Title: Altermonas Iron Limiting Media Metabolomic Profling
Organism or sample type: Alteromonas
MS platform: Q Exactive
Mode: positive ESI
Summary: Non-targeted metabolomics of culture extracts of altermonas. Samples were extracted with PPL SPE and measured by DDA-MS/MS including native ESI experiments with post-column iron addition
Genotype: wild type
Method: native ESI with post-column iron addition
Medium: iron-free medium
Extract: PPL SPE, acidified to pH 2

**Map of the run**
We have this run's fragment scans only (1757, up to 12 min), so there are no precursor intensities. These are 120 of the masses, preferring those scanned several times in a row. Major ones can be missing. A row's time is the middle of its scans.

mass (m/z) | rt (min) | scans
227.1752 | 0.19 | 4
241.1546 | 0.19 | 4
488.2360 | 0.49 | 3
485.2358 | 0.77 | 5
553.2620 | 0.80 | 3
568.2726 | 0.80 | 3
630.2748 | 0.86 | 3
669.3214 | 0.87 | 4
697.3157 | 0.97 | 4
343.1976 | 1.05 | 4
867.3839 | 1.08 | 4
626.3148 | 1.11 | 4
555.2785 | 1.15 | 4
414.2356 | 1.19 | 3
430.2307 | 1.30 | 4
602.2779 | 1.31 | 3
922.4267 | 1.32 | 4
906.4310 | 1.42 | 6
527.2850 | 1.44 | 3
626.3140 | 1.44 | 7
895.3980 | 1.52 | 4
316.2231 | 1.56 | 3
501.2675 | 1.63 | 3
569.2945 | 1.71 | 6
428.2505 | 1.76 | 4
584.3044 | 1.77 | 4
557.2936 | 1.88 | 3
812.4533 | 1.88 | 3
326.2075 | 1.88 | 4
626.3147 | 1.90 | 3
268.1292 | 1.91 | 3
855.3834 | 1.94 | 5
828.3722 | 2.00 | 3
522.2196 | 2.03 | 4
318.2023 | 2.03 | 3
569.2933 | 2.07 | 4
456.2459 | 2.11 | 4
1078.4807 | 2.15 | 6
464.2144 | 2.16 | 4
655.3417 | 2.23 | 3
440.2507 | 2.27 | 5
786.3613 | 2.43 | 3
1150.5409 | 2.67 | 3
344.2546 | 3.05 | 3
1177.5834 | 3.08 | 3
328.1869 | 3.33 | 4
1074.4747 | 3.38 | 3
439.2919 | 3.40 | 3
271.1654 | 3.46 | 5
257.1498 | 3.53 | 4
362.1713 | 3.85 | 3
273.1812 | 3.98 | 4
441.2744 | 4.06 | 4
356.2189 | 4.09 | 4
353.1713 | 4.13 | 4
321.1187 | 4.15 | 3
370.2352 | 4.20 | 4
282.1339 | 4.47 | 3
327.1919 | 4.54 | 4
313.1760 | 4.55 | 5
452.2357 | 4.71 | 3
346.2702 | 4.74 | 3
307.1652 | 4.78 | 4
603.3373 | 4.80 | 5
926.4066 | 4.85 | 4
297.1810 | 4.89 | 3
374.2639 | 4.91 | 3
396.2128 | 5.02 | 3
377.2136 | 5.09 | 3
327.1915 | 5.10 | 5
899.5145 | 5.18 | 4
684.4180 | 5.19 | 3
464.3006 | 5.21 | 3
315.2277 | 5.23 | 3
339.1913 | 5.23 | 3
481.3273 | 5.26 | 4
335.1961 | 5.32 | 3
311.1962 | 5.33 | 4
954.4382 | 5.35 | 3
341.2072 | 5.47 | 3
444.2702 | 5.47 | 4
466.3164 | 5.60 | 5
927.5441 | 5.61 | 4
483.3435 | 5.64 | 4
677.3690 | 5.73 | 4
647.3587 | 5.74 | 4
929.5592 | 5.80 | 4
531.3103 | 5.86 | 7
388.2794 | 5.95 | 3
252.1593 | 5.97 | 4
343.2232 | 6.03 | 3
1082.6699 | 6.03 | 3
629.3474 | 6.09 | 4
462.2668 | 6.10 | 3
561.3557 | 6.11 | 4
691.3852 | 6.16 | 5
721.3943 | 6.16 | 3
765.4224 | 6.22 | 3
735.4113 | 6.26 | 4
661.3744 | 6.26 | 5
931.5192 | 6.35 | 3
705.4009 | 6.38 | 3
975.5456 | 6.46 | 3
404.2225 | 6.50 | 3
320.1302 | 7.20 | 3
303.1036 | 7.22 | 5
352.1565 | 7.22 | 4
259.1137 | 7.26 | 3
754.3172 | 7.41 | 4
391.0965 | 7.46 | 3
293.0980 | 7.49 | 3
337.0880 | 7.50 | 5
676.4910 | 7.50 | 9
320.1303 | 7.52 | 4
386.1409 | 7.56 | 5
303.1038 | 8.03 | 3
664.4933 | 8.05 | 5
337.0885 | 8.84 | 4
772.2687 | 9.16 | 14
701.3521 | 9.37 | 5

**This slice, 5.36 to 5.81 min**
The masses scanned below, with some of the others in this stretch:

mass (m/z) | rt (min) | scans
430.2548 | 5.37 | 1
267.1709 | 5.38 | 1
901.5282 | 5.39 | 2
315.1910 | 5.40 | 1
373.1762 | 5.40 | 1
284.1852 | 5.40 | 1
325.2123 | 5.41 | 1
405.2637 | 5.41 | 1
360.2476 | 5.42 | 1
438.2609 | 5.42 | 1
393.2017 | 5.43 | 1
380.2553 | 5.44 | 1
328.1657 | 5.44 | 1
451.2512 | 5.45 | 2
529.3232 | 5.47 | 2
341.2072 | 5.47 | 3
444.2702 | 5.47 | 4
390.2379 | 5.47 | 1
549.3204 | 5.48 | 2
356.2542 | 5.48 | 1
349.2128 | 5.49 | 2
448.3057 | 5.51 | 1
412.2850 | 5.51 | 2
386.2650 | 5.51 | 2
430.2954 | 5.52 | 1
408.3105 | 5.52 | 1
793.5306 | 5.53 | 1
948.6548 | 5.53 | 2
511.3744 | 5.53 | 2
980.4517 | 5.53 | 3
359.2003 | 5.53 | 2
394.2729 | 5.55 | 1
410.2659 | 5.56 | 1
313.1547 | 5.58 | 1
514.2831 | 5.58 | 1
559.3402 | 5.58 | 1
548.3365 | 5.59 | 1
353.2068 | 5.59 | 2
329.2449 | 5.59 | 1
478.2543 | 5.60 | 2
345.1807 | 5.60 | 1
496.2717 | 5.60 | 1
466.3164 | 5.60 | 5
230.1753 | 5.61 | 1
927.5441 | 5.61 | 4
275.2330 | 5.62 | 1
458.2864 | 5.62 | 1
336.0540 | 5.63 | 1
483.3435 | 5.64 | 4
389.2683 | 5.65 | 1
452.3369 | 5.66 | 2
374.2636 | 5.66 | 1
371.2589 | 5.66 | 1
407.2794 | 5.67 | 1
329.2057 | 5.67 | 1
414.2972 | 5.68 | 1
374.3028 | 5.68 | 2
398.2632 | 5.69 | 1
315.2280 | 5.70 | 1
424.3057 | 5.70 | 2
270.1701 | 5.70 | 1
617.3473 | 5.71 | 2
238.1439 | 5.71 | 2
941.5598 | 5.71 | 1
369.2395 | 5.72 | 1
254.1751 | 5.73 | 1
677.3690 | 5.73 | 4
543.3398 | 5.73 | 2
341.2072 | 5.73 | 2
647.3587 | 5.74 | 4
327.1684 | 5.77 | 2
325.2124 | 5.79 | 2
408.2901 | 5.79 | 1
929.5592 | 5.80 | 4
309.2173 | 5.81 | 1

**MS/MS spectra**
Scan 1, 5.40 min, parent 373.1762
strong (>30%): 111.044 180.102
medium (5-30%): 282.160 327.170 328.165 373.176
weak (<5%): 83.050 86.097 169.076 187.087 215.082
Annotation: Likely formula C20H24N2O5 ([M+H]+, ion C20H25N2O5+). Likely class: Carboxylic acids and derivatives.
Assigned peaks: m/z 373.176 precursor; m/z 327.170 C19H23N2O3+ loss of CH2O2; m/z 215.082 C12H11N2O2+ loss of C8H14O3; m/z 180.102 C10H14NO2+ loss of C10H11NO3; m/z 169.076 C11H9N2+; m/z 111.044 C6H7O2+
Candidates for C20H24N2O5 [M+H]+, with the chance of each: 0.22 O=C(O)C(Cc1ccccc1)NC(=O)C1CCCN1Cc1ccc(CO)o1 (in silico); 0.78 none of these

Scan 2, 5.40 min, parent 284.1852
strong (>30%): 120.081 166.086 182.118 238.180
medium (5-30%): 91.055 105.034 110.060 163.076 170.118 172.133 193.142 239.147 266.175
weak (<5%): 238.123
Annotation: Composition C15H26NO4+; not identified further. Likely class: Carboxylic acids and derivatives.
Assigned peaks: m/z 266.175 C15H24NO3+ loss of H2O; m/z 238.180 C14H24NO2+ loss of CH2O2; m/z 182.118 C10H16NO2+ loss of C5H10O2; m/z 172.133 C9H18NO2+ loss of C6H8O2; m/z 170.118 C9H16NO2+ loss of C6H10O2; m/z 166.086 C9H12NO2+ loss of C6H14O2; m/z 120.081 C8H10N+ loss of C7H16O4; m/z 110.060 C6H8NO+ loss of C9H18O3; m/z 105.034 C7H5O+; m/z 91.055 C7H7+ loss of C8H19NO4

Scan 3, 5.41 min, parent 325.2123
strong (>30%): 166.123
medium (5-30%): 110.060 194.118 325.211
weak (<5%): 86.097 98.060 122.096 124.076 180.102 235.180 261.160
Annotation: Composition C17H29N2O4+; not identified further.
Assigned peaks: m/z 325.211 precursor; m/z 194.118 C11H16NO2+ loss of C6H13NO2; m/z 166.123 C10H16NO+ loss of C7H13NO3; m/z 110.060 C6H8NO+

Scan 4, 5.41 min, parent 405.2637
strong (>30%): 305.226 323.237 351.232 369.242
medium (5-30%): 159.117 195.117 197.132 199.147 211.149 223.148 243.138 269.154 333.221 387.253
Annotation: 3a-7,12-diketo-cholanic-acid, C24H36O5, [M+H]+, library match (level 2). SMILES CC(CCC(=O)O)C1CCC2C3C(=O)CC4CC(O)CCC4(C)C3CC(=O)C12C. Belongs to Steroids and steroid derivatives.
Assigned peaks: m/z 387.253 C24H35O4+ loss of H2O; m/z 369.242 C24H33O3+ loss of 2 H2O; m/z 351.232 C24H31O2+ loss of 3 H2O; m/z 333.221 C24H29O+; m/z 323.237 C23H31O+; m/z 305.226 C23H29+; m/z 243.138 C16H19O2+ loss of C8H18O3; m/z 211.149 C16H19+ loss of C8H18O5; m/z 199.147 C15H19+; m/z 197.132 C15H17+; m/z 195.117 C15H15+; m/z 159.117 C12H15+

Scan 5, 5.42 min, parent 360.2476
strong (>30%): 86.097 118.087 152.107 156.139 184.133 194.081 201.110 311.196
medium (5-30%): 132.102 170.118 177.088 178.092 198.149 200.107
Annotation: By mass alone: 156.139 C9H18NO+, 132.102 C6H14NO2+, 118.087 C5H12NO2+, 86.097 C5H12N+. Commonly read as 86.097 (leucine or isoleucine immonium), though other structures fit.

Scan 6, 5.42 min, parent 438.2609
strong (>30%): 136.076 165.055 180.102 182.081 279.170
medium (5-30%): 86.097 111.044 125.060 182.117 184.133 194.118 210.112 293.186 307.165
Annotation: Best ion formula, uncertain: C22H36N3O6+. This scan alone may not settle the call.
Assigned peaks: m/z 307.165 C16H23N2O4+ loss of C6H13NO2; m/z 293.186 C16H25N2O3+ loss of C6H11NO3; m/z 279.170 C15H23N2O3+ loss of C7H13NO3; m/z 210.112 C11H16NO3+; m/z 194.118 C11H16NO2+; m/z 184.133 C10H18NO2+; m/z 182.081 C9H12NO3+; m/z 180.102 C10H14NO2+; m/z 165.055 C9H9O3+; m/z 136.076 C8H10NO+; m/z 125.060 C7H9O2+; m/z 111.044 C6H7O2+; m/z 86.097 C5H12N+

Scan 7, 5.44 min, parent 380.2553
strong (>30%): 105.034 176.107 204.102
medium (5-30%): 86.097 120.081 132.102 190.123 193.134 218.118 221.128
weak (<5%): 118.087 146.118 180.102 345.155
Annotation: Best ion formula, uncertain: C20H34N3O4+.
Assigned peaks: m/z 221.128 C12H17N2O2+ loss of C8H17NO2; m/z 218.118 C13H16NO2+ loss of C7H18N2O2; m/z 204.102 C12H14NO2+ loss of C8H20N2O2; m/z 193.134 C11H17N2O+ loss of C9H17NO3; m/z 190.123 C12H16NO+ loss of C8H18N2O3; m/z 180.102 C10H14NO2+; m/z 176.107 C11H14NO+; m/z 146.118 C7H16NO2+; m/z 132.102 C6H14NO2+; m/z 120.081 C8H10N+; m/z 105.034 C7H5O+; m/z 86.097 C5H12N+

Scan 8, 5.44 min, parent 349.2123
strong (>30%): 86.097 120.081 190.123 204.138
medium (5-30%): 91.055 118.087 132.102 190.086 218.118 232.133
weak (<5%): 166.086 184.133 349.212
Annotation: Likely formula C19H28N2O4 ([M+H]+, ion C19H29N2O4+). Likely class: Carboxylic acids and derivatives.
Assigned peaks: m/z 349.212 precursor; m/z 232.133 C14H18NO2+ loss of C5H11NO2; m/z 218.118 C13H16NO2+ loss of C6H13NO2; m/z 204.138 C13H18NO+ loss of C6H11NO3; m/z 190.123 C12H16NO+ loss of C7H13NO3; m/z 190.086 C11H12NO2+ loss of C8H17NO2; m/z 132.102 C6H14NO2+; m/z 120.081 C8H10N+; m/z 118.087 C5H12NO2+; m/z 91.055 C7H7+; m/z 86.097 C5H12N+

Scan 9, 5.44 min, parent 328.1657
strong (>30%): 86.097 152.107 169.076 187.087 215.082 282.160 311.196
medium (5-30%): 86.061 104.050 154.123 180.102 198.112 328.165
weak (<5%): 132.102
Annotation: Likely formula C18H21N3O3 ([M+H]+, ion C18H22N3O3+).
Assigned peaks: m/z 328.165 precursor; m/z 282.160 C17H20N3O+ loss of CH2O2; m/z 215.082 C12H11N2O2+ loss of C6H11NO; m/z 198.112 C10H16NO3+ loss of C8H6N2; m/z 187.087 C11H11N2O+ loss of C7H11NO2; m/z 180.102 C10H14NO2+ loss of C8H8N2O; m/z 169.076 C11H9N2+ loss of C7H13NO3; m/z 154.123 C9H16NO+ loss of C9H6N2O2; m/z 152.107 C9H14NO+ loss of C9H8N2O2; m/z 132.102 C6H14NO2+ loss of C12H8N2O; m/z 104.050 C7H6N+; m/z 86.097 C5H12N+; m/z 86.061 C4H8NO+

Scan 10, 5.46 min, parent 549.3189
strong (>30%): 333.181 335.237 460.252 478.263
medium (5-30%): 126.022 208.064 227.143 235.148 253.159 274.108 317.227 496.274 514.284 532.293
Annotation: Best ion formula, uncertain: C26H49N2O8S+. The call may need more than this one scan.
Assigned peaks: m/z 532.293 C26H46NO8S+ loss of NH3; m/z 514.284 C26H44NO7S+ loss of H2O + NH3; m/z 496.274 C26H42NO6S+ loss of 2 H2O + NH3; m/z 478.263 C26H40NO5S+; m/z 460.252 C26H38NO4S+; m/z 317.227 C16H33N2O2S+; m/z 274.108 C15H16NO4+; m/z 227.143 C16H19O+; m/z 208.064 C7H14NO4S+; m/z 126.022 C2H8NO3S+

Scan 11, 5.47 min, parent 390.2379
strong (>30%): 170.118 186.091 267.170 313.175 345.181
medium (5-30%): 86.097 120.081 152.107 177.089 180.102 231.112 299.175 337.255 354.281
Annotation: Best ion formula, uncertain: C21H32N3O4+. This ion alone may not settle the call.
Assigned peaks: m/z 345.181 C19H25N2O4+ loss of C2H7N; m/z 299.175 C18H23N2O2+ loss of C3H9NO2; m/z 267.170 C14H23N2O3+ loss of C7H9NO; m/z 231.112 C13H15N2O2+ loss of C8H17NO2; m/z 186.091 C12H12NO+; m/z 180.102 C10H14NO2+; m/z 170.118 C9H16NO2+; m/z 152.107 C9H14NO+; m/z 120.081 C8H10N+; m/z 86.097 C5H12N+

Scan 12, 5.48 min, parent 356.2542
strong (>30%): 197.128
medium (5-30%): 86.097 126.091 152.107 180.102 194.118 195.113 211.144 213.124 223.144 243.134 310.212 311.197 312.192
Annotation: Likely formula C18H33N3O4 ([M+H]+, ion C18H34N3O4+).
Assigned peaks: m/z 312.192 C15H26N3O4+ loss of C3H8; m/z 311.197 C16H27N2O4+ loss of C2H7N; m/z 310.212 C16H28N3O3+ loss of C2H6O; m/z 243.134 C11H19N2O4+ loss of C7H15N; m/z 223.144 C12H19N2O2+ loss of C6H15NO2; m/z 213.124 C10H17N2O3+ loss of C8H17NO; m/z 211.144 C11H19N2O2+ loss of C7H15NO2; m/z 197.128 C10H17N2O2+ loss of C8H17NO2; m/z 195.113 C10H15N2O2+ loss of C8H19NO2; m/z 194.118 C11H16NO2+ loss of C7H18N2O2; m/z 180.102 C10H14NO2+ loss of C8H20N2O2; m/z 152.107 C9H14NO+; m/z 126.091 C7H12NO+; m/z 86.097 C5H12N+

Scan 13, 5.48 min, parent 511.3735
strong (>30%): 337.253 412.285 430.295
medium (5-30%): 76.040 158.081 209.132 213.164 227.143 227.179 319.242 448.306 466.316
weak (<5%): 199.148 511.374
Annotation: Likely formula C28H47NO6 ([M+NH4]+, ion C28H51N2O6+). Likely class: Steroids and steroid derivatives.
Assigned peaks: m/z 511.374 precursor; m/z 466.316 C26H44NO6+ loss of C2H7N; m/z 448.306 C26H42NO5+; m/z 430.295 C26H40NO4+; m/z 412.285 C26H38NO3+; m/z 227.179 C17H23+; m/z 227.143 C16H19O+; m/z 213.164 C16H21+; m/z 209.132 C16H17+; m/z 199.148 C15H19+; m/z 158.081 C7H12NO3+; m/z 76.040 C2H6NO2+

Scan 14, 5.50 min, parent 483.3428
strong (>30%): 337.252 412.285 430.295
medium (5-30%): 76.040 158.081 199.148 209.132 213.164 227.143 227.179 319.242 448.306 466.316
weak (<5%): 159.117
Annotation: Level 3: C26H43NO6 | [M+NH4]+ | glycocholic acid or isomer | CC(CCC(=O)NCC(=O)O)C1CCC2C3C(O)CC4CC(O)CCC4(C)C3CC(O)C12C.
Assigned peaks: m/z 430.295 C26H40NO4+ loss of 2 H2O + NH3; m/z 412.285 C26H38NO3+; m/z 337.252 C24H33O+; m/z 319.242 C24H31+; m/z 227.179 C17H23+; m/z 227.143 C16H19O+; m/z 213.164 C16H21+; m/z 209.132 C16H17+; m/z 199.148 C15H19+; m/z 159.117 C12H15+; m/z 158.081 C7H12NO3+; m/z 76.040 C2H6NO2+

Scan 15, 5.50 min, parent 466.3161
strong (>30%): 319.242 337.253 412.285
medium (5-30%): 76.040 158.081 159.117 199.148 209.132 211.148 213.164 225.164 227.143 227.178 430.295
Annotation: Appears at about the same time as scan 14, and together they fit one molecule, C26H43NO6, as [M+NH4]+ there and [M+H]+ here. [M+H]+ of glycocholic acid (C26H43NO6); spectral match. CC(CCC(=O)NCC(=O)O)C1CCC2C3C(O)CC4CC(O)CCC4(C)C3CC(O)C12C.
Assigned peaks: m/z 430.295 C26H40NO4+ loss of 2 H2O; m/z 412.285 C26H38NO3+ loss of 3 H2O; m/z 337.253 C24H33O+; m/z 319.242 C24H31+; m/z 227.178 C17H23+; m/z 227.143 C16H19O+; m/z 225.164 C17H21+; m/z 213.164 C16H21+; m/z 211.148 C16H19+; m/z 209.132 C16H17+; m/z 199.148 C15H19+; m/z 159.117 C12H15+; m/z 158.081 C7H12NO3+; m/z 76.040 C2H6NO2+

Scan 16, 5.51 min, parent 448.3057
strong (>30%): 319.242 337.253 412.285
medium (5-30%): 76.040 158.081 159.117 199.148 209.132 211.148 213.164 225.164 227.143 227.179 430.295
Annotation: Composition C26H42NO5+; not identified further.
Assigned peaks: m/z 430.295 C26H40NO4+ loss of H2O; m/z 412.285 C26H38NO3+ loss of 2 H2O; m/z 337.253 C24H33O+; m/z 319.242 C24H31+; m/z 227.179 C17H23+; m/z 227.143 C16H19O+; m/z 225.164 C17H21+; m/z 213.164 C16H21+; m/z 211.148 C16H19+; m/z 209.132 C16H17+; m/z 199.148 C15H19+; m/z 159.117 C12H15+; m/z 158.081 C7H12NO3+; m/z 76.040 C2H6NO2+

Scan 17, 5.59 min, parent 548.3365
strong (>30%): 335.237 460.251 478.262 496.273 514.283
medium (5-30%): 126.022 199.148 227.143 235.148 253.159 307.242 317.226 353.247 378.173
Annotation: Composition C26H50N3O7S+; not identified further. This ion alone may not settle the call.

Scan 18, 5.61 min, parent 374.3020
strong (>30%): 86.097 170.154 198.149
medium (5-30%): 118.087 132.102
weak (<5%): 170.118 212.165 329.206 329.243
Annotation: Ranked ion formulas (unconfirmed): C19H40N3O4+ 0.11. By mass alone: 132.102 C6H14NO2+, 118.087 C5H12NO2+, 86.097 C5H12N+. Commonly read as 86.097 (leucine or isoleucine immonium), though other structures fit.

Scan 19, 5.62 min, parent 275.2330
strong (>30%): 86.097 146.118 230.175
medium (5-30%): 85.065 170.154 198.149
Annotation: Best ion formula, uncertain: C14H31N2O3+.
Assigned peaks: m/z 230.175 C12H24NO3+ loss of C2H7N; m/z 198.149 C11H20NO2+; m/z 170.154 C10H20NO+ loss of C4H11NO2; m/z 146.118 C7H16NO2+ loss of C7H15NO; m/z 86.097 C5H12N+ loss of C9H19NO3; m/z 85.065 C5H9O+ loss of C9H22N2O2

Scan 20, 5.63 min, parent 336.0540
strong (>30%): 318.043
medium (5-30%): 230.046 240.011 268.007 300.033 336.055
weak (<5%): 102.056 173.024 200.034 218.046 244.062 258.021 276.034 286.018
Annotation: Likely formula C15H13NO6S ([M+H]+, ion C15H14NO6S+). Likely class: Carboxylic acids and derivatives.
Assigned peaks: m/z 336.055 precursor; m/z 318.043 C15H12NO5S+ loss of H2O; m/z 300.033 C15H10NO4S+ loss of 2 H2O; m/z 258.021 C13H8NO3S+ loss of C2H6O3; m/z 230.046 C12H8NO4+ loss of C3H6O2S

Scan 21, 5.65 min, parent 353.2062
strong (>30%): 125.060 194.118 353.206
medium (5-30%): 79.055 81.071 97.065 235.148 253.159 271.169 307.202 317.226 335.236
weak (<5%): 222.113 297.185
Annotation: Likely formula C18H28N2O5 ([M+H]+, ion C18H29N2O5+).
Assigned peaks: m/z 353.206 precursor; m/z 307.202 C17H27N2O3+ loss of CH2O2; m/z 222.113 C12H16NO3+ loss of C6H13NO2; m/z 194.118 C11H16NO2+ loss of C7H13NO3; m/z 125.060 C7H9O2+; m/z 97.065 C6H9O+; m/z 81.071 C6H9+; m/z 79.055 C6H7+

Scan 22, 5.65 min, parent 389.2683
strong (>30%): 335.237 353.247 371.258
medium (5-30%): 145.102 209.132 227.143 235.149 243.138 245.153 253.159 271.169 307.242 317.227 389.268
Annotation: Composition C24H37O4+; not identified further. Likely class: Steroids and steroid derivatives.
Assigned peaks: m/z 389.268 precursor; m/z 371.258 C24H35O3+ loss of H2O; m/z 353.247 C24H33O2+ loss of 2 H2O; m/z 335.237 C24H31O+ loss of 3 H2O; m/z 317.227 C24H29+; m/z 307.242 C23H31+; m/z 271.169 C18H23O2+ loss of C6H14O2; m/z 245.153 C16H21O2+ loss of C8H16O2; m/z 243.138 C16H19O2+ loss of C8H18O2; m/z 227.143 C16H19O+ loss of C8H18O3; m/z 209.132 C16H17+; m/z 145.102 C11H13+

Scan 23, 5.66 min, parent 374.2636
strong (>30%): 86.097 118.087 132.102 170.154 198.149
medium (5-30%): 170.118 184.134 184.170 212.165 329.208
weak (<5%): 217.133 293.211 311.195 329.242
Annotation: By mass alone: 132.102 C6H14NO2+, 118.087 C5H12NO2+, 86.097 C5H12N+. Commonly read as 86.097 (leucine or isoleucine immonium), though other structures fit.

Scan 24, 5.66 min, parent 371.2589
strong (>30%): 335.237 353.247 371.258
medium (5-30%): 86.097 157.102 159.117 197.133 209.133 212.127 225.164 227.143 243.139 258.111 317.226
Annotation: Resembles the [M+H-H2O]+ spectrum of 12-Ketolithocholic acid (CC(CCC(=O)O)C1CCC2C3CCC4CC(O)CCC4(C)C3CC(=O)C12C, m/z 373.2737); the precursor differs by -H2. That gives C24H35O3+. The link is tentative.
Assigned peaks: m/z 371.258 precursor; m/z 353.247 C24H33O2+ loss of H2O; m/z 335.237 C24H31O+ loss of 2 H2O; m/z 317.226 C24H29+ loss of 3 H2O; m/z 227.143 C16H19O+ loss of C8H16O2; m/z 225.164 C17H21+ loss of C7H14O3; m/z 209.133 C16H17+ loss of C8H18O3; m/z 197.133 C15H17+ loss of C9H18O3; m/z 159.117 C12H15+; m/z 157.102 C12H13+

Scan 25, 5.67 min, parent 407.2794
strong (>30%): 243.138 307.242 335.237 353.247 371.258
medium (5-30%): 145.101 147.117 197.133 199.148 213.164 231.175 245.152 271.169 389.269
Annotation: [M+H]+, C24H38O5, CC(CCC(=O)O)C1CCC2C3C(O)CC4CC(O)CCC4(C)C3CC(=O)C12C, 3-alpha-7-beta-12-keto [level 2]. Compound class: Lipids and lipid-like molecules > Steroids and steroid derivatives.
Assigned peaks: m/z 389.269 C24H37O4+ loss of H2O; m/z 371.258 C24H35O3+ loss of 2 H2O; m/z 353.247 C24H33O2+ loss of 3 H2O; m/z 335.237 C24H31O+; m/z 307.242 C23H31+; m/z 245.152 C16H21O2+ loss of C8H18O3; m/z 231.175 C16H23O+ loss of C8H16O4; m/z 213.164 C16H21+ loss of C8H18O5; m/z 199.148 C15H19+; m/z 197.133 C15H17+; m/z 147.117 C11H15+; m/z 145.101 C11H13+

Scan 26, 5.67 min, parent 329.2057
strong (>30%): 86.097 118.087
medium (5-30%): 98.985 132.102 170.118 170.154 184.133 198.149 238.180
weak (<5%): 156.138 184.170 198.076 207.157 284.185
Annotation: Likely formula C16H28N2O5 ([M+H]+, ion C16H29N2O5+). Likely class: Carboxylic acids and derivatives.
Assigned peaks: m/z 238.180 C14H24NO2+ loss of C2H5NO3; m/z 198.149 C11H20NO2+ loss of C5H9NO3; m/z 184.133 C10H18NO2+ loss of C6H11NO3; m/z 170.154 C10H20NO+ loss of C6H9NO4; m/z 170.118 C9H16NO2+ loss of C7H13NO3; m/z 132.102 C6H14NO2+ loss of C10H15NO3; m/z 118.087 C5H12NO2+; m/z 86.097 C5H12N+

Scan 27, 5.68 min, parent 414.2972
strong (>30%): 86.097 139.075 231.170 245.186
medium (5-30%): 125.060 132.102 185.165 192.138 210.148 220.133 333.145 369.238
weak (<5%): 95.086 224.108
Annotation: Ranked ion formulas (unconfirmed): C21H40N3O5+ 0.66. Top candidate: [M+H]+ of C21H39N3O5. Under C21H40N3O5+: assigned product ions: 369.238 C19H33N2O5+, 245.186 C12H25N2O3+, 231.170 C11H23N2O3+, 224.108 C15H14NO+, 220.133 C13H18NO2+, 210.148 C12H20NO2+, 192.138 C12H18NO+, 185.165 C10H21N2O+, 139.075 C8H11O2+, 132.102 C6H14NO2+, 125.060 C7H9O2+, 95.086 C7H11+, 86.097 C5H12N+. Mass differences fit C2H7N to 369.238.

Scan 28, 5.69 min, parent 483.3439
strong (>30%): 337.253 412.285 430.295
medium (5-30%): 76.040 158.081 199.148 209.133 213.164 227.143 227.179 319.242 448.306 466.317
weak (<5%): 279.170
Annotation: Comes out with scan 15, and together they fit one molecule, C26H43NO6, as [M+H]+ there and [M+NH4]+ here. Tentative: glycocholic acid (C26H43NO6, [M+NH4]+), CC(CCC(=O)NCC(=O)O)C1CCC2C3C(O)CC4CC(O)CCC4(C)C3CC(O)C12C, or a close isomer. Compound class: Lipids and lipid-like molecules / Steroids and steroid derivatives.
Assigned peaks: m/z 430.295 C26H40NO4+ loss of 2 H2O + NH3; m/z 412.285 C26H38NO3+; m/z 337.253 C24H33O+; m/z 319.242 C24H31+; m/z 227.179 C17H23+; m/z 227.143 C16H19O+; m/z 213.164 C16H21+; m/z 209.133 C16H17+; m/z 199.148 C15H19+; m/z 158.081 C7H12NO3+; m/z 76.040 C2H6NO2+

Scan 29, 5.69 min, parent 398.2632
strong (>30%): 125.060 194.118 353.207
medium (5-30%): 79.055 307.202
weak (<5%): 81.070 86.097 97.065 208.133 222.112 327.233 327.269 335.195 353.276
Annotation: By mass alone: 125.060 C7H9O2+, 79.055 C6H7+.

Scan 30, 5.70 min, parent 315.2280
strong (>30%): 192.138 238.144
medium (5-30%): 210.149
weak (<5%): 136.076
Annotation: Best ion formula, uncertain: C16H31N2O4+.
Assigned peaks: m/z 238.144 C13H20NO3+; m/z 210.149 C12H20NO2+ loss of C4H11NO2

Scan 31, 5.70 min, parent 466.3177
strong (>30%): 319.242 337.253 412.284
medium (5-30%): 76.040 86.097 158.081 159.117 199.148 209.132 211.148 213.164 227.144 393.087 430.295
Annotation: This mass peaks at the same time as that of scan 14, and together they fit one molecule, C26H43NO6, as [M+NH4]+ there and [M+H]+ here. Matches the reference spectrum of glycocholic acid. Formula C26H43NO6, ion [M+H]+, structure CC(CCC(=O)NCC(=O)O)C1CCC2C3C(O)CC4CC(O)CCC4(C)C3CC(O)C12C. (Lipids and lipid-like molecules > Steroids and steroid derivatives).
Assigned peaks: m/z 430.295 C26H40NO4+ loss of 2 H2O; m/z 412.284 C26H38NO3+ loss of 3 H2O; m/z 337.253 C24H33O+; m/z 319.242 C24H31+; m/z 227.144 C16H19O+; m/z 213.164 C16H21+; m/z 211.148 C16H19+; m/z 209.132 C16H17+; m/z 199.148 C15H19+; m/z 159.117 C12H15+; m/z 158.081 C7H12NO3+; m/z 76.040 C2H6NO2+

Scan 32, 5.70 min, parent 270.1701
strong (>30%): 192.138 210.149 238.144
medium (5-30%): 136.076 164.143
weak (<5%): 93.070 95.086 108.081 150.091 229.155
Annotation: Composition C14H24NO4+; not identified further.
Assigned peaks: m/z 238.144 C13H20NO3+ loss of CH4O; m/z 210.149 C12H20NO2+ loss of C2H4O2; m/z 192.138 C12H18NO+ loss of C2H6O3; m/z 164.143 C11H18N+ loss of C3H6O4; m/z 136.076 C8H10NO+ loss of C6H14O3

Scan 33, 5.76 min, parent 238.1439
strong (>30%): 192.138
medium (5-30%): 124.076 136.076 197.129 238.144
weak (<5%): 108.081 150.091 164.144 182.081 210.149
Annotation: Composition C13H20NO3+; not identified further. Possibly formed in the source.
Assigned peaks: m/z 238.144 precursor; m/z 210.149 C12H20NO2+ loss of CO; m/z 192.138 C12H18NO+ loss of CH2O2; m/z 182.081 C9H12NO3+ loss of C4H8; m/z 136.076 C8H10NO+ loss of C5H10O2; m/z 124.076 C7H10NO+ loss of C6H10O2; m/z 108.081 C7H10N+ loss of C6H10O3

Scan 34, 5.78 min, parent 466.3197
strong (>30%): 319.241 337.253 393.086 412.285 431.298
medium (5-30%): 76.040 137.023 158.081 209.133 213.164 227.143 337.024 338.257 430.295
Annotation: This mass peaks at the same time as that of scan 14, and together they fit one molecule, C26H43NO6, as [M+NH4]+ there and [M+H]+ here. Tentatively glycocholic acid, CC(CCC(=O)NCC(=O)O)C1CCC2C3C(O)CC4CC(O)CCC4(C)C3CC(O)C12C (C26H43NO6, [M+H]+).
Assigned peaks: m/z 430.295 C26H40NO4+ loss of 2 H2O; m/z 412.285 C26H38NO3+ loss of 3 H2O; m/z 337.253 C24H33O+; m/z 319.241 C24H31+; m/z 227.143 C16H19O+; m/z 213.164 C16H21+; m/z 209.133 C16H17+; m/z 158.081 C7H12NO3+; m/z 137.023 C7H5O3+; m/z 76.040 C2H6NO2+
Candidates for C26H43NO6 [M+H]+, with the chance of each: 0.67 glycocholic acid, CC(CCC(=O)NCC(=O)O)C1CCC2C3C(O)CC4CC(O)CCC4(C)C3CC(O)C12C; 0.06 CC(CCC(=O)NCC(=O)O)C1CCC2C3(O)CCC4CC(O)CCC4(C)C3CC(O)C12C; 0.27 none of these

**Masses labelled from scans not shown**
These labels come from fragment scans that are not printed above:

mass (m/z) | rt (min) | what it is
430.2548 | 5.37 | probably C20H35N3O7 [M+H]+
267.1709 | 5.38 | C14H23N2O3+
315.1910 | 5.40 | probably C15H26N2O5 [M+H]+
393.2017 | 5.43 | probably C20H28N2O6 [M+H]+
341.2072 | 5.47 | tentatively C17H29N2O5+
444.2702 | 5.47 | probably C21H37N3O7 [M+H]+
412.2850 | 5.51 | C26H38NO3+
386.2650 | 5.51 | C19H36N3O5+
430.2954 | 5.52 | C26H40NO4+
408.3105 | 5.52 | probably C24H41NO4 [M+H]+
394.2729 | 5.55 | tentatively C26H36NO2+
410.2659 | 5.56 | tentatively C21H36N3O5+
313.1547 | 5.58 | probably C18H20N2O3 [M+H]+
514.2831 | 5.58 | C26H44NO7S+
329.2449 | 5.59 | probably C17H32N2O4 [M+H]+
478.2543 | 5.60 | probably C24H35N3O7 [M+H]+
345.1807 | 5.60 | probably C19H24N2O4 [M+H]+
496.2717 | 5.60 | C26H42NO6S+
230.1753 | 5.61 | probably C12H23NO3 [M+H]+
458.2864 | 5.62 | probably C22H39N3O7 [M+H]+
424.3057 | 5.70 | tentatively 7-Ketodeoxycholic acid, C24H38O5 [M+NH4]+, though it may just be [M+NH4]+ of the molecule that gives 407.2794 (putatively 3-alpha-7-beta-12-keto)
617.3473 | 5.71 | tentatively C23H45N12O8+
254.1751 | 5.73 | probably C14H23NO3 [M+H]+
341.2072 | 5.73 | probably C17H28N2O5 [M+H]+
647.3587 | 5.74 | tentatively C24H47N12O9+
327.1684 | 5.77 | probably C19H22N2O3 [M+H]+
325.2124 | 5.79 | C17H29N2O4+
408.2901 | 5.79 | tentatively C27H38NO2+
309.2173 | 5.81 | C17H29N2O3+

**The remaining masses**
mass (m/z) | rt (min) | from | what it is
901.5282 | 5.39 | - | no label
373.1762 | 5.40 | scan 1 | probably C20H24N2O5 [M+H]+
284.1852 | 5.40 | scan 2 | C15H26NO4+
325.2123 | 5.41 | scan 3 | C17H29N2O4+
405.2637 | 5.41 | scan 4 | putatively 3a-7,12-diketo-cholanic-acid, C24H36O5 [M+H]+
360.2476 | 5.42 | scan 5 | no label
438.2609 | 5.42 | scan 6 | tentatively C22H36N3O6+
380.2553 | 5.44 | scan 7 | tentatively C20H34N3O4+
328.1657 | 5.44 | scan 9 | probably C18H21N3O3 [M+H]+
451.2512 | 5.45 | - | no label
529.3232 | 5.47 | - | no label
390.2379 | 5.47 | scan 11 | tentatively C21H32N3O4+
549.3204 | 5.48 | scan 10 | tentatively C26H49N2O8S+
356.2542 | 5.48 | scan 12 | probably C18H33N3O4 [M+H]+
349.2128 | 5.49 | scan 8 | probably C19H28N2O4 [M+H]+
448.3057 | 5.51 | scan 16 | C26H42NO5+
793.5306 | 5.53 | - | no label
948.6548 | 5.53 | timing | probably [2M+NH4]+ of the molecule that gives 466.3164 (putatively glycocholic acid)
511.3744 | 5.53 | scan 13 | probably C28H47NO6 [M+NH4]+
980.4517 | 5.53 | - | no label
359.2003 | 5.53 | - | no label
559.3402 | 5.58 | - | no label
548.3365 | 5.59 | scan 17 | probably C26H50N3O7S+
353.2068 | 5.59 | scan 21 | probably C18H28N2O5 [M+H]+
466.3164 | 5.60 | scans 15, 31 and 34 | putatively glycocholic acid, C26H43NO6 [M+H]+
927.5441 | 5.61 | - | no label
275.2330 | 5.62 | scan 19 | tentatively C14H31N2O3+
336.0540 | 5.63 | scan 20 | probably C15H13NO6S [M+H]+
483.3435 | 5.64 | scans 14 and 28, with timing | probably [M+NH4]+ of the molecule that gives 466.3164 (putatively glycocholic acid)
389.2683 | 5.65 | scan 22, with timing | probably [M+H-H2O]+ of the molecule that gives 407.2794 (putatively 3-alpha-7-beta-12-keto)
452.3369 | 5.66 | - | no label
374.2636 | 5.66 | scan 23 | no label
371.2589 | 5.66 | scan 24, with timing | probably [M+H-2H2O]+ of the molecule that gives 407.2794 (putatively 3-alpha-7-beta-12-keto)
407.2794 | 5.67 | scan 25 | putatively 3-alpha-7-beta-12-keto, C24H38O5 [M+H]+
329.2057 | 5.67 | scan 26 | probably C16H28N2O5 [M+H]+
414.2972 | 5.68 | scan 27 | no label
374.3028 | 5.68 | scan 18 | no label
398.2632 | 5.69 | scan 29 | no label
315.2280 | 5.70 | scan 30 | tentatively C16H31N2O4+
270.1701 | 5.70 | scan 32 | C14H24NO4+
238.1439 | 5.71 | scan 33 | probably C13H20NO3+
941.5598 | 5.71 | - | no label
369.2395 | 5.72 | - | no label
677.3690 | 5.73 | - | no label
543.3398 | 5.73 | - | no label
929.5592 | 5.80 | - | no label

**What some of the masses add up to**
- At 5.60 min, 3 masses probably come from one molecule, putatively glycocholic acid (C26H43NO6): 466.3164 [M+H]+, 483.3435 [M+NH4]+ and 948.6548 [2M+NH4]+.
- At 5.67 min, 3 masses probably come from one molecule, putatively 3-alpha-7-beta-12-keto (C24H38O5): 407.2794 [M+H]+, 389.2683 [M+H-H2O]+ and 371.2589 [M+H-2H2O]+.